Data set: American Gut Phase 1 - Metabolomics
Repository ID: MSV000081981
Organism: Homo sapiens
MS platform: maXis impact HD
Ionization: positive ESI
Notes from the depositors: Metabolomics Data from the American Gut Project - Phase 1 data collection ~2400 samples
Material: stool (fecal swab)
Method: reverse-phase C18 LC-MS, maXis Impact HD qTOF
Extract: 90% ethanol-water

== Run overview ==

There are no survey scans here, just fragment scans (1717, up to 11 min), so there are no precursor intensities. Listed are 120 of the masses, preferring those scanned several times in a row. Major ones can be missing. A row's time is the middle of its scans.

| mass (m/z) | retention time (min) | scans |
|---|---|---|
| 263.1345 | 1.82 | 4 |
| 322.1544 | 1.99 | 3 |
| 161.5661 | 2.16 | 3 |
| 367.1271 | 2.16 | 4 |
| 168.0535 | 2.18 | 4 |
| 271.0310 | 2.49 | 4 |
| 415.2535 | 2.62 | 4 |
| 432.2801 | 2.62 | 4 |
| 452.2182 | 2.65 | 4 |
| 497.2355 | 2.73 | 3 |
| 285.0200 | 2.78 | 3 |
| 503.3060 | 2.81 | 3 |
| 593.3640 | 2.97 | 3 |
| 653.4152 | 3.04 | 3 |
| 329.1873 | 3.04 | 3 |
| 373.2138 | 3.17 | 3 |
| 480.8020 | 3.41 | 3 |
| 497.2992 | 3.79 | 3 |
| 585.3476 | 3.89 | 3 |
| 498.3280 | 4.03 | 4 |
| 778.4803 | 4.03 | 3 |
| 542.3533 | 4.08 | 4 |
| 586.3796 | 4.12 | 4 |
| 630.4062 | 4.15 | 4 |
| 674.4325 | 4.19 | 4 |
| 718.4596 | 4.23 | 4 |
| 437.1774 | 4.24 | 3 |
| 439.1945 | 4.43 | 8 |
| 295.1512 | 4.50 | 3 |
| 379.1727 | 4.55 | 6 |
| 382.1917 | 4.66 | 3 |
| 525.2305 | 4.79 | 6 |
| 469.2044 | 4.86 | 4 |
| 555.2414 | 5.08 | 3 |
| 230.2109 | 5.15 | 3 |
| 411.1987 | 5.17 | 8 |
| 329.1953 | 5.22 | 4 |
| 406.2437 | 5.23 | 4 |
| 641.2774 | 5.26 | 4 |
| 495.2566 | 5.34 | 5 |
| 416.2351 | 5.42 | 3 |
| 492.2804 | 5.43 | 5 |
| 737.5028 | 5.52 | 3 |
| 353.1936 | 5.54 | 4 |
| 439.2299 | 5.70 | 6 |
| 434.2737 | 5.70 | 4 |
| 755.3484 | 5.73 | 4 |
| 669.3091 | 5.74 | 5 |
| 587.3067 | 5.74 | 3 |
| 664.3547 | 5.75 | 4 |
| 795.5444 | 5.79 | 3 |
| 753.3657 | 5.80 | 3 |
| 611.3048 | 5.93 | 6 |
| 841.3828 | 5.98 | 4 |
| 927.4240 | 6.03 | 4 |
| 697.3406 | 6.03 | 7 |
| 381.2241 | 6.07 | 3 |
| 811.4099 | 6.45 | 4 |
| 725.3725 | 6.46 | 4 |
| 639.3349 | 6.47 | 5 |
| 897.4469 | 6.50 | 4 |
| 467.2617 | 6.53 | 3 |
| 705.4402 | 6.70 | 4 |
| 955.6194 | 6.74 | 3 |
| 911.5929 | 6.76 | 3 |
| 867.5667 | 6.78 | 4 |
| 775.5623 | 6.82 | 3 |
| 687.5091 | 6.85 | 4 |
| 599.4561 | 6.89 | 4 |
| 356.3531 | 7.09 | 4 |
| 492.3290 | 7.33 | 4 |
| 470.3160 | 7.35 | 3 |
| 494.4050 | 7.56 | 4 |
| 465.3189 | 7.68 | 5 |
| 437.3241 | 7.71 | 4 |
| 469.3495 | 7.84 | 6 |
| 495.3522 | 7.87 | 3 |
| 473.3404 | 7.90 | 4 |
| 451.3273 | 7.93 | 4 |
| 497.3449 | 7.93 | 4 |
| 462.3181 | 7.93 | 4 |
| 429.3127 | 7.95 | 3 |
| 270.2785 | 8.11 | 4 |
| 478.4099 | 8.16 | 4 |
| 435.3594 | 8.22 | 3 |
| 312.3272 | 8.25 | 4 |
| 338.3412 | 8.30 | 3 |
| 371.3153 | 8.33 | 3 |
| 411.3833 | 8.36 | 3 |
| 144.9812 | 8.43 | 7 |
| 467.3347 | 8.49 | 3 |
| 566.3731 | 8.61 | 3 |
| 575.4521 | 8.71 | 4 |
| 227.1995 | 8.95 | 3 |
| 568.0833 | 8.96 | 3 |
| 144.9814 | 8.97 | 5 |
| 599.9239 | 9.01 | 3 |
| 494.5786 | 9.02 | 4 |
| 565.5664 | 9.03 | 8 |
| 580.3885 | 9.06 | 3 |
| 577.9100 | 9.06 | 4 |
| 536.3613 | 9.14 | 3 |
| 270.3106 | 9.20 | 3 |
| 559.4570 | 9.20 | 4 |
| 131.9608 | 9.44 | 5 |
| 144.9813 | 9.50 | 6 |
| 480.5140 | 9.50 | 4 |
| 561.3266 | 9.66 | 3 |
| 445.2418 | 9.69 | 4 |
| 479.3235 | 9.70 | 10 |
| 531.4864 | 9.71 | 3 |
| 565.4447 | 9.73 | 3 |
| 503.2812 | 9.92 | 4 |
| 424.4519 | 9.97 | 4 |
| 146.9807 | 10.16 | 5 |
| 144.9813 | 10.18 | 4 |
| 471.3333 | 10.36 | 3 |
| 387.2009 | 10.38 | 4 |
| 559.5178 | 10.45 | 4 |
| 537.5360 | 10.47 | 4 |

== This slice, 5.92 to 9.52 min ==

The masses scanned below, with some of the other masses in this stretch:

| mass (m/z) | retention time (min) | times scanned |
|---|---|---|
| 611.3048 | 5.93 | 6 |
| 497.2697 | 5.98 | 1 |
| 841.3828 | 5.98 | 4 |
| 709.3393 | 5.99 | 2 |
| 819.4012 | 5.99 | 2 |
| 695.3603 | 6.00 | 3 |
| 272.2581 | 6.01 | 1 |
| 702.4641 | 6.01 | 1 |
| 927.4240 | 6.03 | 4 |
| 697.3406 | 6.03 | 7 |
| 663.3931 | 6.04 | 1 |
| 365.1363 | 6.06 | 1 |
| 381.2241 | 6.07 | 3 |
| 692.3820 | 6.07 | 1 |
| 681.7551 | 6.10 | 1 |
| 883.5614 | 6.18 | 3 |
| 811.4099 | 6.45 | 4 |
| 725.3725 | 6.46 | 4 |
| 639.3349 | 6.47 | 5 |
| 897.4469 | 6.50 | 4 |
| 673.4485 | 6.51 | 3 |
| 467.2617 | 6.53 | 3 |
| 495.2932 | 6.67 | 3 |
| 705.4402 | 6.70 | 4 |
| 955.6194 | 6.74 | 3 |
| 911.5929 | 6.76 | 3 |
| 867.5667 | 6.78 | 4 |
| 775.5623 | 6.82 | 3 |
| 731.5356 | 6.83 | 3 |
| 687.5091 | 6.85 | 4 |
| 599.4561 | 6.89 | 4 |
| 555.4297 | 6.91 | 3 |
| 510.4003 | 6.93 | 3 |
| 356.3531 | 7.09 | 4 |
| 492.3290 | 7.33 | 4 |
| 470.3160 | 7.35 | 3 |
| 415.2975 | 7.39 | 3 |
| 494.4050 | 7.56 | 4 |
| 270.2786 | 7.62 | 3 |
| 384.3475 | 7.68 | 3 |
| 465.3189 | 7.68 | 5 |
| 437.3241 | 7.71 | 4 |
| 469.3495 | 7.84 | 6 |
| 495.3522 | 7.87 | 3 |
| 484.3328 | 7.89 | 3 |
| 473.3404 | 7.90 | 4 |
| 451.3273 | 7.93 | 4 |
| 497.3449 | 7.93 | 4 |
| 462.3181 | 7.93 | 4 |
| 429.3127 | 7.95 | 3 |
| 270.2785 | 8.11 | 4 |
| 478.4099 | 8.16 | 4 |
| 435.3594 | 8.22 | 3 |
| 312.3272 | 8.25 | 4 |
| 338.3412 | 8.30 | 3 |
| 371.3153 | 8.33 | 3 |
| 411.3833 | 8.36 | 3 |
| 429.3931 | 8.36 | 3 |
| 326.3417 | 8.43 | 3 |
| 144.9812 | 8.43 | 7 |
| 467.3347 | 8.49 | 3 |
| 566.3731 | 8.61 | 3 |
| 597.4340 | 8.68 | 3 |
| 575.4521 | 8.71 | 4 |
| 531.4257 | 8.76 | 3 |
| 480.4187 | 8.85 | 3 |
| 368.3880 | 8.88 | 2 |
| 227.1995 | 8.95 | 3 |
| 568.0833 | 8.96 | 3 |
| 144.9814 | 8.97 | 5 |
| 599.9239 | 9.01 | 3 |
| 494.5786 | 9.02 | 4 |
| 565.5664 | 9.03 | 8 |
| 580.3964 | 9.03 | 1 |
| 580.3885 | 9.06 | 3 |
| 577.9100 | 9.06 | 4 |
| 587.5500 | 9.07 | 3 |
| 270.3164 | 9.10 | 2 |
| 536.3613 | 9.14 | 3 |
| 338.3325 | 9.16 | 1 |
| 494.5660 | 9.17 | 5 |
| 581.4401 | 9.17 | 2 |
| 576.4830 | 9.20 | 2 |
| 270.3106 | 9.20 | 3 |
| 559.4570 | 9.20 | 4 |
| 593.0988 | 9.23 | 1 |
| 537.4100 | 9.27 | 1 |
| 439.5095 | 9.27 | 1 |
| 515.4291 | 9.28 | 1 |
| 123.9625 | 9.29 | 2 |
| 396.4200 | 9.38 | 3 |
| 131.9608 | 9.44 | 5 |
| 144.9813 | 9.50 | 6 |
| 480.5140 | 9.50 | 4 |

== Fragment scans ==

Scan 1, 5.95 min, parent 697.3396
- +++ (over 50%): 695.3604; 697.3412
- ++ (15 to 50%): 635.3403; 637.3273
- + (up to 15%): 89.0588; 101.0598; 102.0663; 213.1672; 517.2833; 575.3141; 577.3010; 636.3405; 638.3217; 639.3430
Tentative composition C33H54NaO14+. This scan alone may not settle the call.

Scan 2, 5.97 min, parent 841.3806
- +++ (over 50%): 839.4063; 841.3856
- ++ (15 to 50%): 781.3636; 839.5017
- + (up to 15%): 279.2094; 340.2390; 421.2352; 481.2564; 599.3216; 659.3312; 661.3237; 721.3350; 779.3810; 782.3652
Tentative composition C39H62NaO18+. Another ion of the same compound would help confirm this. (p = 0.77).
Annotated peaks: 481.2564 C27H38NaO6+ | 721.3350 C35H54NaO14+ loss of C4H8O4 | 779.3810 C38H60NaO15+ loss of CH2O3 | 841.3856 C39H62NaO18+ precursor

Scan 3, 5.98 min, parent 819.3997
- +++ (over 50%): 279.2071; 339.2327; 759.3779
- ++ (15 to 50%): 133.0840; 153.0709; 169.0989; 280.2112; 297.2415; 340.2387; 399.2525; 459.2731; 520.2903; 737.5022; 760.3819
Tentative composition C39H63O18+. This scan alone may not settle the call.

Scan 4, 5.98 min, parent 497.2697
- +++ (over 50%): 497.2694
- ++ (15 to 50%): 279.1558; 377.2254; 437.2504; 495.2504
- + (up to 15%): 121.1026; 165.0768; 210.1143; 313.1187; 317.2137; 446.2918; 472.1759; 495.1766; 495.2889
No confident match or formula.

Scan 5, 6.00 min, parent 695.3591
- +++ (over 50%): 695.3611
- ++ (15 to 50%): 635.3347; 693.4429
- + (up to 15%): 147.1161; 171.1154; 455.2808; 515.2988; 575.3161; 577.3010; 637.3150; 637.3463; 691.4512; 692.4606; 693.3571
Tentative composition C34H56NaO13+. This scan alone may not settle the call.

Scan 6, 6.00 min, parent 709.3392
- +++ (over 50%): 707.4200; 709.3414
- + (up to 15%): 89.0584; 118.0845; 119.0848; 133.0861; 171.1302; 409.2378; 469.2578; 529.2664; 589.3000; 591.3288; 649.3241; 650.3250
Tentative composition C34H54NaO14+. This scan alone may not settle the call.

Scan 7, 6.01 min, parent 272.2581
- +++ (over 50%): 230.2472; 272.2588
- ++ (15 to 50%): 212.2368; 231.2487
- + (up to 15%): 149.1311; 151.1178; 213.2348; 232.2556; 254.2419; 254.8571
Composition C16H34NO2+; not identified further. This scan alone may not settle the call. (p = 0.93).
Candidates for C16H33NO2 [M+H]+, with the chance of each: N-dodecyl-N-(2-hydroxyethyl)acetamide, CCCCCCCCCCCCN(CCO)C(C)=O 11% | other 89%
Annotated peaks: 212.2368 C14H30N+ loss of C2H4O2 | 230.2472 C14H32NO+ loss of C2H2O | 272.2588 C16H34NO2+ precursor

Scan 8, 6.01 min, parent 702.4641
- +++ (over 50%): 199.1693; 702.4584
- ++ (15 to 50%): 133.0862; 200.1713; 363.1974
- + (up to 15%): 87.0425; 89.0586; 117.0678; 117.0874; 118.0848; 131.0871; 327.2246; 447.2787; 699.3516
Tentative composition C33H68NO14+. This scan alone may not settle the call. (p = 0.77).
Annotated peaks: 89.0586 C4H9O2+ | 133.0862 C6H13O3+ | 199.1693 C12H23O2+ | 702.4584 C33H68NO14+ precursor

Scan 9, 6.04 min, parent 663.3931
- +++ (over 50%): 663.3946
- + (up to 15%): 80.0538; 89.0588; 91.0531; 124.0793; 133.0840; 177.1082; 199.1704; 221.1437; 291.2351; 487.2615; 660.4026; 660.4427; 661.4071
Tentative composition C33H59O13+. This scan alone may not settle the call.

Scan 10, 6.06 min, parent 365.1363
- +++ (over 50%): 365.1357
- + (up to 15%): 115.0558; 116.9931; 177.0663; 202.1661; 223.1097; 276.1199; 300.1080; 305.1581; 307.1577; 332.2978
Tentative composition C20H22NaO5+. This scan alone may not settle the call.

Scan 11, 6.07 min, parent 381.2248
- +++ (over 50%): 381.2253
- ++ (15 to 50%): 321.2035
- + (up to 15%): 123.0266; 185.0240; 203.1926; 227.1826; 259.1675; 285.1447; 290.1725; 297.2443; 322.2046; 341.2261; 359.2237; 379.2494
Tentative composition C19H34NaO6+.

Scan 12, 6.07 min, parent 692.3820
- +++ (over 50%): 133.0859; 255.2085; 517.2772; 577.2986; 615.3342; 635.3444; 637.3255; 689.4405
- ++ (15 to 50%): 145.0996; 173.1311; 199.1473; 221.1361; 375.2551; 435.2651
Tentative composition C33H58NO14+. This scan alone may not settle the call.

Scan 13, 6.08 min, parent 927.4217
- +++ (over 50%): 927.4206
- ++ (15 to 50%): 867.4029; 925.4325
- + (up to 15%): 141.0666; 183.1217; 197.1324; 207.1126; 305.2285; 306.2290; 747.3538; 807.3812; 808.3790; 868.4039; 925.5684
Tentative composition C43H68NaO20+. This scan alone may not settle the call.

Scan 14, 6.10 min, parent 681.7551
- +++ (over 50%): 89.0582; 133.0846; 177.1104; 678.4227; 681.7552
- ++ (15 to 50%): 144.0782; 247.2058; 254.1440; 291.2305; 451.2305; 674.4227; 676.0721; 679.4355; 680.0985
Not annotated.

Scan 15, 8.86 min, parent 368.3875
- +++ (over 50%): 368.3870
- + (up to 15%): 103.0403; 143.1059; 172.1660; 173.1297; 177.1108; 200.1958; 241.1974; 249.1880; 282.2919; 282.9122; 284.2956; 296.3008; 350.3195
Tentative composition C24H50NO+. This scan alone may not settle the call.

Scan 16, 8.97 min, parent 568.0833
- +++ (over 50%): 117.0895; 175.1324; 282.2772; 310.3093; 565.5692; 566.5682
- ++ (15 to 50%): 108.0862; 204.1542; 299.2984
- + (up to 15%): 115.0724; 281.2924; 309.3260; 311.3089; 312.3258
No confident match or formula.

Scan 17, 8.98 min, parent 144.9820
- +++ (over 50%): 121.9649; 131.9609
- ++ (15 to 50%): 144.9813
Reads as inorganic or metal-containing ion. (p = 0.80)

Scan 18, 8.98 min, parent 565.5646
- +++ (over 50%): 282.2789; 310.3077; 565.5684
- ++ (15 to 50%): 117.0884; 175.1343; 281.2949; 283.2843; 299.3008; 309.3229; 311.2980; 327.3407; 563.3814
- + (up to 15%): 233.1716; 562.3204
Tentative composition C36H73N2O2+.

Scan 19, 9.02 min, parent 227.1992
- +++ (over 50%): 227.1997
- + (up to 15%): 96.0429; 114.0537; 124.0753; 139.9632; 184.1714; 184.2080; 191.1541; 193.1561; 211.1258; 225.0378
Tentative composition C14H27O2+. This scan alone may not settle the call.

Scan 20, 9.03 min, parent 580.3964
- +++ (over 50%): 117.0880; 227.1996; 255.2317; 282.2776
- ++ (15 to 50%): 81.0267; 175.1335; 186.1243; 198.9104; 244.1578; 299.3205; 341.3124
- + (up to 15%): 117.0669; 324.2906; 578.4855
Tentative composition C29H59NO8P+. (p = 0.75).
Annotated peaks: 175.1335 C9H19O3+ | 227.1996 C14H27O2+ | 255.2317 C16H31O2+ | 282.2776 C18H36NO+ | 324.2906 C20H38NO2+

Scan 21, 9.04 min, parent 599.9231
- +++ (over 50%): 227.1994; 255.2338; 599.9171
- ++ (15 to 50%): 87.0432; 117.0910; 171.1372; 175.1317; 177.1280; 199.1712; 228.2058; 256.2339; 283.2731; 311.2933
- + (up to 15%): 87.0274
Fragments with one fitting formula: 117.0910 C6H13O2+, 87.0432 C4H7O2+.

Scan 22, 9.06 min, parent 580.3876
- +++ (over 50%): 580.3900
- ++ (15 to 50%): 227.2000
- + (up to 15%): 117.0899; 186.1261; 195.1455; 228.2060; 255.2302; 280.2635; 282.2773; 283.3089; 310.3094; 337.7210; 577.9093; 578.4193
No annotation.

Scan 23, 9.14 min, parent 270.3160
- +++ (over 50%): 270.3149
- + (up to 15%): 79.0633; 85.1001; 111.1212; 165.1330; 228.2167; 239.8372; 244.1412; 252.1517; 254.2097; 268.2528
Tentative composition C18H40N+.

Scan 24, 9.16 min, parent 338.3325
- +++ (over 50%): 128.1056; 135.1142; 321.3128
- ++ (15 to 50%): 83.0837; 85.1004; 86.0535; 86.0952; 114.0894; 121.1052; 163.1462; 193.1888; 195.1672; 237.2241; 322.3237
Fragments with one fitting formula: 85.1004 C6H13+.

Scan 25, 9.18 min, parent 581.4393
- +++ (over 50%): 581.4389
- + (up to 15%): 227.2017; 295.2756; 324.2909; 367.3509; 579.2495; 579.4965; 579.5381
Tentative composition C32H62NaO7+. Another ion of the same compound would help confirm this.

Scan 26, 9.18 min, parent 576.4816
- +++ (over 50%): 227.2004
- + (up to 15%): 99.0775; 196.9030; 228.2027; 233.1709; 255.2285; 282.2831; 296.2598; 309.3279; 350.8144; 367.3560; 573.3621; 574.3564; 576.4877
Tentative composition C32H66NO7+. Another ion of the same compound would help confirm this. (p = 0.88).
Annotated peaks: 227.2004 C14H27O2+ | 367.3560 C24H47O2+ | 576.4877 C32H66NO7+ precursor

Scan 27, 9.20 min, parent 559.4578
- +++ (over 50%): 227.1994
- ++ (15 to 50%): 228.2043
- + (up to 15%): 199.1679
Tentative composition C32H63O7+. This scan alone may not settle the call. (p = 0.89).
Candidates for C32H62O7 [M+H]+, with the chance of each: CCCCCCCCCCCC(=O)OCCOCCOCCOCCOC(=O)CCCCCCCCCCC 12% | other 88%
Annotated peaks: 199.1679 C12H23O2+ | 227.1994 C14H27O2+

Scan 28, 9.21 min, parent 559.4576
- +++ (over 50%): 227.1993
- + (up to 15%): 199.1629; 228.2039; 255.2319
Likely formula C32H62O7 ([M+H]+, ion C32H63O7+). This scan alone may not settle the call. (p = 0.84).
Candidates, with the chance of each: CCCCCCCCCCCC(=O)OCCOCCOCCOCCOC(=O)CCCCCCCCCCC as [M+H]+ 45% | CCCCCCCCCCCC(=O)OCCOCCOCCOCCOCCOCCOCCCCCCCC as [M+H-H2O]+ 7% | other 48%
Annotated peaks: 227.1993 C14H27O2+ | 255.2319 C16H31O2+

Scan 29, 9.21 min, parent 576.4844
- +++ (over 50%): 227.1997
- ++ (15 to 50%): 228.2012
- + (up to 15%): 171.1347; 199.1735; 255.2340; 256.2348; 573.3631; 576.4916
Appears at about the same time as scan 28, and the two masses fit one molecule, C32H62O7, as [M+H]+ there and [M+NH4]+ here. The ion is then C32H66NO7+.
Annotated peaks: 227.1997 C14H27O2+

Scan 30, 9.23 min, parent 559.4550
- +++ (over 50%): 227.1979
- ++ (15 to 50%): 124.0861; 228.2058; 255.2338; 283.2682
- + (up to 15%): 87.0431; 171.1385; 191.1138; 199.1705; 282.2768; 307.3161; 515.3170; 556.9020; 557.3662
Composition C32H63O7+; not identified further. This scan alone may not settle the call. Much of the strong signal is not assigned to this ion.

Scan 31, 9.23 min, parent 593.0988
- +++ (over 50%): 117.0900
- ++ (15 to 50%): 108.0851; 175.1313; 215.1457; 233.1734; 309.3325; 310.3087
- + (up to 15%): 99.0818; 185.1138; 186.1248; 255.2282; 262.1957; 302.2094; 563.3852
Unknown.

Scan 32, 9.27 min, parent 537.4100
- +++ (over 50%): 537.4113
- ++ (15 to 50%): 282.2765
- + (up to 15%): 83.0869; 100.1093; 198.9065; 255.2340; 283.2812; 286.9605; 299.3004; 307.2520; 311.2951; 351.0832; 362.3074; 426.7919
No confident match or formula.

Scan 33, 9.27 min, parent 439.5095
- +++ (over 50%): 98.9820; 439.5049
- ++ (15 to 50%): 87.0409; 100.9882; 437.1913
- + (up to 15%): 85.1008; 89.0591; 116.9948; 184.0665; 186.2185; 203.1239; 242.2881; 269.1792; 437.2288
Fragments with one fitting formula: 89.0591 C4H9O2+, 85.1008 C6H13+.

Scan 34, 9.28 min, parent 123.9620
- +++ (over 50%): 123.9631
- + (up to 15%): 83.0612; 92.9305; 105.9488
Reads as inorganic or metal-containing ion. This scan alone may not settle the call. (p = 0.55)

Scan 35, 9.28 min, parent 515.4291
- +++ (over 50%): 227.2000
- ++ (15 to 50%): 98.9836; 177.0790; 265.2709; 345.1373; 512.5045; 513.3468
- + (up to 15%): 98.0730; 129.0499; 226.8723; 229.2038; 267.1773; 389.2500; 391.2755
Composition C30H59O6+; not identified further. This scan alone may not settle the call.

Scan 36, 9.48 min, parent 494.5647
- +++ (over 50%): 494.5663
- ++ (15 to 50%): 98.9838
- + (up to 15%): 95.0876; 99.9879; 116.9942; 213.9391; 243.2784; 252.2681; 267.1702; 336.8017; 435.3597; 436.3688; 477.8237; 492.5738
Tentative composition C34H72N+. This scan alone may not settle the call.

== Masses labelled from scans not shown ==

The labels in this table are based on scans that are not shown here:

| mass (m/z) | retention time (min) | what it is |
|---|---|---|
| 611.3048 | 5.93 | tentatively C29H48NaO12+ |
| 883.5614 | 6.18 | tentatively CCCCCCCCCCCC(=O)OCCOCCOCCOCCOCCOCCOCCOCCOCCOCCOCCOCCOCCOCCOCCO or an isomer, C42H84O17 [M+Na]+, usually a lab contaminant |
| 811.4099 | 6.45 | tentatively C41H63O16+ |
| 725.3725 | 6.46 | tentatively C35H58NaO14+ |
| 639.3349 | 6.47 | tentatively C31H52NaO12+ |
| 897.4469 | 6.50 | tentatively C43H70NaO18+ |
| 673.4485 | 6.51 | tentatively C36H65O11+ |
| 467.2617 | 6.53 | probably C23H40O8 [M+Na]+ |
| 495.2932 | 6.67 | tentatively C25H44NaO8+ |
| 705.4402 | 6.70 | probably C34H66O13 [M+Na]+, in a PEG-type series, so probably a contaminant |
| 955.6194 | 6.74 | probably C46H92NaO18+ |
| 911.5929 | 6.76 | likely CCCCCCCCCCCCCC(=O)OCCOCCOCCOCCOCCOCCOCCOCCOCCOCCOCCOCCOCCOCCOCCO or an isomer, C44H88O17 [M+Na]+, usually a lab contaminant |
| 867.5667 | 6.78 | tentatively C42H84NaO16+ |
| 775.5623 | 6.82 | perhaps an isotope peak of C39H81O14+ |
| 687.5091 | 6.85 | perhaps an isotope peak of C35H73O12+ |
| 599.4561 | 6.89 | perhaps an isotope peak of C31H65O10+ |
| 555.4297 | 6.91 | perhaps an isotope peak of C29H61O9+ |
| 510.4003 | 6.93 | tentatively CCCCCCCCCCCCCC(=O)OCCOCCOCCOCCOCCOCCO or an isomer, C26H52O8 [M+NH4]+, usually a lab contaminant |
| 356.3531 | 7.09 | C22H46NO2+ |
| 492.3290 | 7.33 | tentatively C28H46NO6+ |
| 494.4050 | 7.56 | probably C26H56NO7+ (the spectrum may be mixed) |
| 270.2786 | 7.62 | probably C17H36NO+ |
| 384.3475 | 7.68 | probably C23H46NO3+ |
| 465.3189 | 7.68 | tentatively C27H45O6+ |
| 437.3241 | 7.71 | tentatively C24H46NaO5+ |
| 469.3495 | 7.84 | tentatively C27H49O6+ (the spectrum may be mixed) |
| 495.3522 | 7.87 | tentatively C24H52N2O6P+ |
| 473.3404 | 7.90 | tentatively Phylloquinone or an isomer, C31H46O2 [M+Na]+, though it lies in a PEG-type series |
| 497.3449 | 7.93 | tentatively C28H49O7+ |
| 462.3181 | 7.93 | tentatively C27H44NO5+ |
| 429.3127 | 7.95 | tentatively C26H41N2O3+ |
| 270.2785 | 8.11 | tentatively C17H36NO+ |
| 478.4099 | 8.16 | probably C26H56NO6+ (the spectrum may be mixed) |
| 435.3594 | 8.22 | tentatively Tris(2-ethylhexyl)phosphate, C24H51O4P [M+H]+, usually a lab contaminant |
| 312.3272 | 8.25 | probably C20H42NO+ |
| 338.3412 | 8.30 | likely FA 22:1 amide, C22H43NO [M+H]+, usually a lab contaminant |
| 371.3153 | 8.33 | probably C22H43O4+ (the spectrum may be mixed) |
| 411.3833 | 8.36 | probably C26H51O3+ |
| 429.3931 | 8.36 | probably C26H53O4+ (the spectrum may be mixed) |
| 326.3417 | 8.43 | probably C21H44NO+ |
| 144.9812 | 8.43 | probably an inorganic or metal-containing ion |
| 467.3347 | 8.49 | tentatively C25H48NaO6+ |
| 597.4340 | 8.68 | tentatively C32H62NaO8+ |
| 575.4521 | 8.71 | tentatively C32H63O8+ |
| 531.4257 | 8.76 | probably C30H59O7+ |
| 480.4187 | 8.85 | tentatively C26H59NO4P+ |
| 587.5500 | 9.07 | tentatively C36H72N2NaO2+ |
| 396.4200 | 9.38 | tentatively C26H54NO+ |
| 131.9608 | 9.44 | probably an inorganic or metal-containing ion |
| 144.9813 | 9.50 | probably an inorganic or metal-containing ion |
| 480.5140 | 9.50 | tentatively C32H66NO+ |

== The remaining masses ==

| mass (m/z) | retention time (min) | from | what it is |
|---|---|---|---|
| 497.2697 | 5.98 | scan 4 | unknown |
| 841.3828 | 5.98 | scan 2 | tentatively C39H62NaO18+ |
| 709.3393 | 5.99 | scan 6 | tentatively C34H54NaO14+ |
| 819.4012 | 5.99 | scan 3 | tentatively C39H63O18+ |
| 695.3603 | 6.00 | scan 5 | tentatively C34H56NaO13+ |
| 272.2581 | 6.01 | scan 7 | probably C16H34NO2+ |
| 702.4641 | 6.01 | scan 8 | tentatively C33H68NO14+ |
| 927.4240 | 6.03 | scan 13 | tentatively C43H68NaO20+ |
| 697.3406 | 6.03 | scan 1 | tentatively C33H54NaO14+ |
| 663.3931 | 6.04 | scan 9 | tentatively C33H59O13+ |
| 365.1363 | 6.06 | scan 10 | tentatively C20H22NaO5+ |
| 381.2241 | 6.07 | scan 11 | tentatively C19H34NaO6+ |
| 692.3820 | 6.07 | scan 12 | tentatively C33H58NO14+ |
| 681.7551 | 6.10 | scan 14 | unknown |
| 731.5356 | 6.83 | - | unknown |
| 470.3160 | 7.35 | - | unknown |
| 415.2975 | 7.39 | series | probably a PEG-type polymer or detergent, one of a series 44.026 Da apart in neutral mass |
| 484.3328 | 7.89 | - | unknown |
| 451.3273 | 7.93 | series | probably a PEG-type polymer or detergent, one of a series 44.026 Da apart in neutral mass |
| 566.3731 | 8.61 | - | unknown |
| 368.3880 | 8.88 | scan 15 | tentatively C24H50NO+ |
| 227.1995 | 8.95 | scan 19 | tentatively C14H27O2+ |
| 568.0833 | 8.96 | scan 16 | unknown |
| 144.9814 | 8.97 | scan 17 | probably an inorganic or metal-containing ion |
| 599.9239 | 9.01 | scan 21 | unknown |
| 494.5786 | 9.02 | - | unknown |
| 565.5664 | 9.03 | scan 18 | tentatively C36H73N2O2+ |
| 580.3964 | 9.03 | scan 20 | tentatively C29H59NO8P+ |
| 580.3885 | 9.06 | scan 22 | unknown |
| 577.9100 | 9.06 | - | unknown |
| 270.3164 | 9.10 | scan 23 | tentatively C18H40N+ |
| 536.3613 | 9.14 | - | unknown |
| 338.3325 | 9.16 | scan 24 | unknown |
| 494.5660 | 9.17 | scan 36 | tentatively C34H72N+ |
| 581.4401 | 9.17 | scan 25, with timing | probably [M+Na]+ of the molecule that gives 559.4570 (C32H62O7) |
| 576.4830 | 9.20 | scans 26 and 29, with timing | probably [M+NH4]+ of the molecule that gives 559.4570 (C32H62O7) |
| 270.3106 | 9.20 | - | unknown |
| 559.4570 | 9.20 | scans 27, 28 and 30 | probably C32H62O7 [M+H]+ |
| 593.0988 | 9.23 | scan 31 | unknown |
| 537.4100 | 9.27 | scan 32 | unknown |
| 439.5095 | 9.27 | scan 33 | unknown |
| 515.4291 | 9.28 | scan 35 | probably C30H59O6+ |
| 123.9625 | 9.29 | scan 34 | probably an inorganic or metal-containing ion |

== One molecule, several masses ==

- At 9.20 min, 3 masses probably come from one molecule, C32H62O7: 559.4570 [M+H]+, 581.4401 [M+Na]+ and 576.4830 [M+NH4]+.